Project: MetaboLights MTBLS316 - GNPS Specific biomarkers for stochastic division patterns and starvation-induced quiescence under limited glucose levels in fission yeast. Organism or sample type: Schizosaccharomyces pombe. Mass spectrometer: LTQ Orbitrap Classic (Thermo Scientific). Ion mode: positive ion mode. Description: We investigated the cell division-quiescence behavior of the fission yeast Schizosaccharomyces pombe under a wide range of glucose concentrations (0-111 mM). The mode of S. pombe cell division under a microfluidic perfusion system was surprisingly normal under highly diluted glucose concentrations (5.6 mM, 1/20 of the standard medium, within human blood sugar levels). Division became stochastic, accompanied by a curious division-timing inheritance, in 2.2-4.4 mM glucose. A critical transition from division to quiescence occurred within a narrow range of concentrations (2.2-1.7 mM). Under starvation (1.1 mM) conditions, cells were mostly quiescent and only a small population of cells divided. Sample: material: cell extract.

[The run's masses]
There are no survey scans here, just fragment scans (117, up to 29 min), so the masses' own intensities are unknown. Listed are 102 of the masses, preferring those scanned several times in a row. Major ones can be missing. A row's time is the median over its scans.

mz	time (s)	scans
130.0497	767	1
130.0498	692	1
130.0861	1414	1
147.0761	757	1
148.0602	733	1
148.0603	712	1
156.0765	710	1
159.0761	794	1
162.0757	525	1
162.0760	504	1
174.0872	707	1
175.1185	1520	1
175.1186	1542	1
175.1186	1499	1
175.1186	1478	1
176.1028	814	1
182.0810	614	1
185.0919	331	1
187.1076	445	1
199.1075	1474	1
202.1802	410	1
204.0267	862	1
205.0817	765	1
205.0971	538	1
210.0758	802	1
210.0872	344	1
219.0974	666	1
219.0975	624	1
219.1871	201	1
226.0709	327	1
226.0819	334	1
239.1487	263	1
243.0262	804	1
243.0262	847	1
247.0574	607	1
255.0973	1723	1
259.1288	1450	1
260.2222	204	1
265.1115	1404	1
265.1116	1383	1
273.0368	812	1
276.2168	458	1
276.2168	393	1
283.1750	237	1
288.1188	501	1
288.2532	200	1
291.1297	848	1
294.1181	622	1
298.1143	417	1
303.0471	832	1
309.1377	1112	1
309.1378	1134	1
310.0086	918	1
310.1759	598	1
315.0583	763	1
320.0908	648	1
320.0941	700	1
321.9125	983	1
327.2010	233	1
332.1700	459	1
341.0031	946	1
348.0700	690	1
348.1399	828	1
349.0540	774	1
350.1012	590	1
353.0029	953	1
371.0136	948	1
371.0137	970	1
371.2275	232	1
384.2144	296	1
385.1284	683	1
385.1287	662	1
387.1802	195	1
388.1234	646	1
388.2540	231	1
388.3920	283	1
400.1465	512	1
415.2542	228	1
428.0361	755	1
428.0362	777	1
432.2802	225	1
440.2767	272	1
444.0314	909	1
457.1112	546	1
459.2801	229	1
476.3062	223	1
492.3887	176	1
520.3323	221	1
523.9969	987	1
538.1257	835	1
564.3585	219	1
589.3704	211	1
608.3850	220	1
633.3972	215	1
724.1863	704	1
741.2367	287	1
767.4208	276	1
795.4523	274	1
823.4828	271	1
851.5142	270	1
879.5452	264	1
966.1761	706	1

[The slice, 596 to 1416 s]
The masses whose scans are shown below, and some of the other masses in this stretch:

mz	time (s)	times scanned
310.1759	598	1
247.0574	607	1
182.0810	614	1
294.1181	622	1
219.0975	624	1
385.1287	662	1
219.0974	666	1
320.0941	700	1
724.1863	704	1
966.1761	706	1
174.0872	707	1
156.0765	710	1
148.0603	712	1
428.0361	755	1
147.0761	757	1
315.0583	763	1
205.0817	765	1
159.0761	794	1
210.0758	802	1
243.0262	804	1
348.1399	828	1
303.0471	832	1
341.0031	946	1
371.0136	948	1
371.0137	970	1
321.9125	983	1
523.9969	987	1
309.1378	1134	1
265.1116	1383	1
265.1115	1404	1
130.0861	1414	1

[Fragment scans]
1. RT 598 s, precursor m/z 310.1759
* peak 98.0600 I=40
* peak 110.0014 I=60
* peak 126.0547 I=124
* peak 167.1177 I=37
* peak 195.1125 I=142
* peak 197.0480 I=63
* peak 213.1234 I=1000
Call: [M+H]+ of C15H23N3O4; a weak lead is Pro-Pro-Pro, O=C(O)C1CCCN1C(=O)C1CCCN1C(=O)C1CCCN1 or something close to it.
Annotated peaks:
  98.0600 C5H8NO+
  126.0547 C6H8NO2+
  195.1125 C10H15N2O2+
  213.1234 C10H17N2O3+ (loss of C5H7NO)

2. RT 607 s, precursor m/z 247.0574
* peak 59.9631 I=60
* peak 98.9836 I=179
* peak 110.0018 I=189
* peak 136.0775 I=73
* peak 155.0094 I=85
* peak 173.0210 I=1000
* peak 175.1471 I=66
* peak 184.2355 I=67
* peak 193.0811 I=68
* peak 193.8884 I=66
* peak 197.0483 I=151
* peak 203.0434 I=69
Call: Candidate ion formulas, none certain: C6H16O8P+, score 0.24.

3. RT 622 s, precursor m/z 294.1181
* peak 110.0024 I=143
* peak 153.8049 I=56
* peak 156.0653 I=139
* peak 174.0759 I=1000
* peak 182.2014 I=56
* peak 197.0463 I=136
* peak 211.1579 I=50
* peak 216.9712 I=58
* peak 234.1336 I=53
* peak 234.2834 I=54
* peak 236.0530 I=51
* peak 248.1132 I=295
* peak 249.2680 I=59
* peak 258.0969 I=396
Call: Losses from the precursor: 2 H2O to 258.0969, CH2O2 to 248.1132. By mass alone: 156.0653 C7H10NO3+.

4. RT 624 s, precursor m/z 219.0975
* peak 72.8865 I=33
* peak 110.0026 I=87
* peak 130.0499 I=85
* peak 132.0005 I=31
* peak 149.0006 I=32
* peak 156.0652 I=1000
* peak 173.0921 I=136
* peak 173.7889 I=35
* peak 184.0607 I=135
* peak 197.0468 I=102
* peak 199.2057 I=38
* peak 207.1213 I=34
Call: C8H15N2O5+; most likely C8H14N2O5 as [M+H]+. No structure assigned.
Annotated peaks:
  130.0499 C5H8NO3+ (loss of C3H7NO2)
  156.0652 C7H10NO3+ (loss of CH5NO2)
  173.0921 C7H13N2O3+ (loss of CH2O2)
  184.0607 C8H10NO4+ (loss of H2O + NH3)

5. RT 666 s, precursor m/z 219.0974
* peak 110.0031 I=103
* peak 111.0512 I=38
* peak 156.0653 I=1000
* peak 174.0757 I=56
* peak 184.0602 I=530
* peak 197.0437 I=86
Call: C8H15N2O5+; most likely C8H14N2O5 as [M+H]+. No structure assigned. Likely class: Carboxylic acids and derivatives.
Annotated peaks:
  156.0653 C7H10NO3+ (loss of CH5NO2)
  174.0757 C7H12NO4+ (loss of CH3NO)
  184.0602 C8H10NO4+ (loss of H2O + NH3)

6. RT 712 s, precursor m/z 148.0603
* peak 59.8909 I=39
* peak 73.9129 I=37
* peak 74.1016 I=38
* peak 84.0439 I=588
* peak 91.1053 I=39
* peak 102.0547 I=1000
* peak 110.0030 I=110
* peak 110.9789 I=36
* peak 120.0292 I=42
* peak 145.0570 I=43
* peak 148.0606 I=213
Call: C5H10NO4+; most likely C5H9NO4 as [M+H]+. No structure assigned. Likely class: Carboxylic acids and derivatives.
Chance of each structure for C5H9NO4 [M+H]+:
  glutamic acid, NC(CCC(=O)O)C(=O)O, p=30%
  threo-beta-Methylaspartic acid, CC(C(=O)O)C(N)C(=O)O, p=9%
  4-Hydroxyglutamate semialdehyde, NC(CC(O)C=O)C(=O)O, p=6%
  something else, p=55%
Annotated peaks:
  84.0439 C4H6NO+ (loss of CH2O2 + H2O)
  102.0547 C4H8NO2+ (loss of CH2O2)
  120.0292 C3H6NO4+ (loss of C2H4)
  148.0606 precursor

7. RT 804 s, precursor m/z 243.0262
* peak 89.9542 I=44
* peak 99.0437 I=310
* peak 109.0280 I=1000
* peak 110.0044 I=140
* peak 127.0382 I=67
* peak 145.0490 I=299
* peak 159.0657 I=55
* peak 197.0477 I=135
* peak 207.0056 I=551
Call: Composition C6H12O8P+; not identified further.
Annotated peaks:
  99.0437 C5H7O2+
  109.0280 C6H5O2+
  127.0382 C6H7O3+
  145.0490 C6H9O4+ (loss of H3PO4)
  207.0056 C6H8O6P+ (loss of 2 H2O)

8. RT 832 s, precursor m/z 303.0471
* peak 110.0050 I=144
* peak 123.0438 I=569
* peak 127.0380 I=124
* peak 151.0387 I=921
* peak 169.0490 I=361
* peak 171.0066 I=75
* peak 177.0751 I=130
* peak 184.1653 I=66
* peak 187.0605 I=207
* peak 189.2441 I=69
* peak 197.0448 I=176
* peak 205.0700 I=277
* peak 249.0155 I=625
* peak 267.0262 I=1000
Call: C8H16O10P+; most likely C8H15O10P as [M+H]+. No structure assigned.
Chance of each structure for C8H15O10P [M+H]+:
  O=C(O)CC1OC(COP(=O)(O)O)C(O)C(O)C1O, p=9%
  O=C(O)C(=O)CC(O)CC(O)C(O)COP(=O)(O)O (in silico), p=4%
  something else, p=87%
Annotated peaks:
  123.0438 C7H7O2+
  127.0380 C6H7O3+
  151.0387 C8H7O3+
  177.0751 C7H13O5+
  205.0700 C8H13O6+ (loss of H3PO4)
  249.0155 C8H10O7P+ (loss of 3 H2O)
  267.0262 C8H12O8P+ (loss of 2 H2O)

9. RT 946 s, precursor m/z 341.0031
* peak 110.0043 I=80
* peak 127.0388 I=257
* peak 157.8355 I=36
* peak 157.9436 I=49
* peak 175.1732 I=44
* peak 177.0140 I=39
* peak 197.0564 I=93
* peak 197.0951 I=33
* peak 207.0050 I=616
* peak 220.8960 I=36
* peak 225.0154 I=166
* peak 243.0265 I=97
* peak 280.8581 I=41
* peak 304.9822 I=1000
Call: C6H15O12P2+; most likely C6H14O12P2 as [M+H]+. No structure assigned. Likely class: Organooxygen compounds.
Chance of each structure for C6H14O12P2 [M+H]+:
  Fosfructose, O=P(O)(O)OCC1OC(O)(COP(=O)(O)O)C(O)C1O, p=38%
  1,6-di-O-phosphono-fructose, O=C(COP(=O)(O)O)C(O)C(O)C(O)COP(=O)(O)O, p=14%
  O=P(O)(O)OCC1OC(O)C(O)C(OP(=O)(O)O)C1O, p=9%
  glucose 1,6-bisphosphate, O=CC(OP(=O)(O)O)C(O)C(O)C(O)COP(=O)(O)O, p=8%
  O=P(O)(O)OCC1OC(O)(CO)C(OP(=O)(O)O)C1O, p=6%
  something else, p=25%
Annotated peaks:
  127.0388 C6H7O3+
  243.0265 C6H12O8P+ (loss of H3PO4)
  304.9822 C6H11O10P2+ (loss of 2 H2O)

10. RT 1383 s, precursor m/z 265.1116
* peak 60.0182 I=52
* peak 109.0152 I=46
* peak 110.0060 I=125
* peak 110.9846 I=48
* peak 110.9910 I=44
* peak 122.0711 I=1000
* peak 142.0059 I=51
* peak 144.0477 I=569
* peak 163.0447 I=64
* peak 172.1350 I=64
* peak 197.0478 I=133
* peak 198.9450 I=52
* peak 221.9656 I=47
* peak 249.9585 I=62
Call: Composition C12H17N4OS+; not identified further. Likely class: Diazines.
Annotated peaks:
  110.0060 C5H4NS+
  122.0711 C6H8N3+
  142.0059 C4H4N3OS+
  144.0477 C6H10NOS+

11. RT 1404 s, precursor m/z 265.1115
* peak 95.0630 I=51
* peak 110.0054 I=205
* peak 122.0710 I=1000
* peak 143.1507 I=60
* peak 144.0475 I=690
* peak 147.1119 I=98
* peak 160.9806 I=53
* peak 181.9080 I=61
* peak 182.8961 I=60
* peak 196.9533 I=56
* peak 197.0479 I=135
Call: Composition C12H17N4OS+; not identified further. Likely class: Diazines.
Annotated peaks:
  110.0054 C5H4NS+
  122.0710 C6H8N3+
  144.0475 C6H10NOS+

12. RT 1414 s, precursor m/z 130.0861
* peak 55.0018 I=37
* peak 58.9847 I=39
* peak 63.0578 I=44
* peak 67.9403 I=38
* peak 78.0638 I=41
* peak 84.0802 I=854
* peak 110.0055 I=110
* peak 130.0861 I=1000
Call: C6H12NO2+; most likely C6H11NO2 as [M+H]+. No structure assigned.
Annotated peaks:
  84.0802 C5H10N+ (loss of CH2O2)
  130.0861 precursor

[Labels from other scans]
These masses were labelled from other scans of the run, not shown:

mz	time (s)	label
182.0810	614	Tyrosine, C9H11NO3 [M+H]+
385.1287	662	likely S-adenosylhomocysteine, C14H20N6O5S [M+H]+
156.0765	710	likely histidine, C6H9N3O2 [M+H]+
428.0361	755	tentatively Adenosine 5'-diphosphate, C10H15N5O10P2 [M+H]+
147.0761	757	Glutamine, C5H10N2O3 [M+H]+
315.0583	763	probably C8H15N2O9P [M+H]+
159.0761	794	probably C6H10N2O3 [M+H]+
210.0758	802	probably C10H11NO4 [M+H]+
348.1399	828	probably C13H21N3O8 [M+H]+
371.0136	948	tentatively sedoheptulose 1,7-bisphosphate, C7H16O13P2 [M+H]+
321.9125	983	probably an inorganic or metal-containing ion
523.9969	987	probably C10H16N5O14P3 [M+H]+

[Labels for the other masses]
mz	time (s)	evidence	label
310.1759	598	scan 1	tentatively Pro-Pro-Pro or an isomer, C15H23N3O4 [M+H]+
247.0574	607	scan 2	unlabelled
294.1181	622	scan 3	unlabelled
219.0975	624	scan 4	probably C8H14N2O5 [M+H]+
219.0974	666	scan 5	probably C8H14N2O5 [M+H]+
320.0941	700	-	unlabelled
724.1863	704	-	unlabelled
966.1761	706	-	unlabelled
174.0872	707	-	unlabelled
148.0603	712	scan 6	probably C5H9NO4 [M+H]+
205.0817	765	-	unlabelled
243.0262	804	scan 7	C6H12O8P+
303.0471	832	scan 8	probably C8H15O10P [M+H]+
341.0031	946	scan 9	probably C6H14O12P2 [M+H]+
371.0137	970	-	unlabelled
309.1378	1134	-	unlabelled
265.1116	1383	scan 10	C12H17N4OS+
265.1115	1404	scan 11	C12H17N4OS+
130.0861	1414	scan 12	probably C6H11NO2 [M+H]+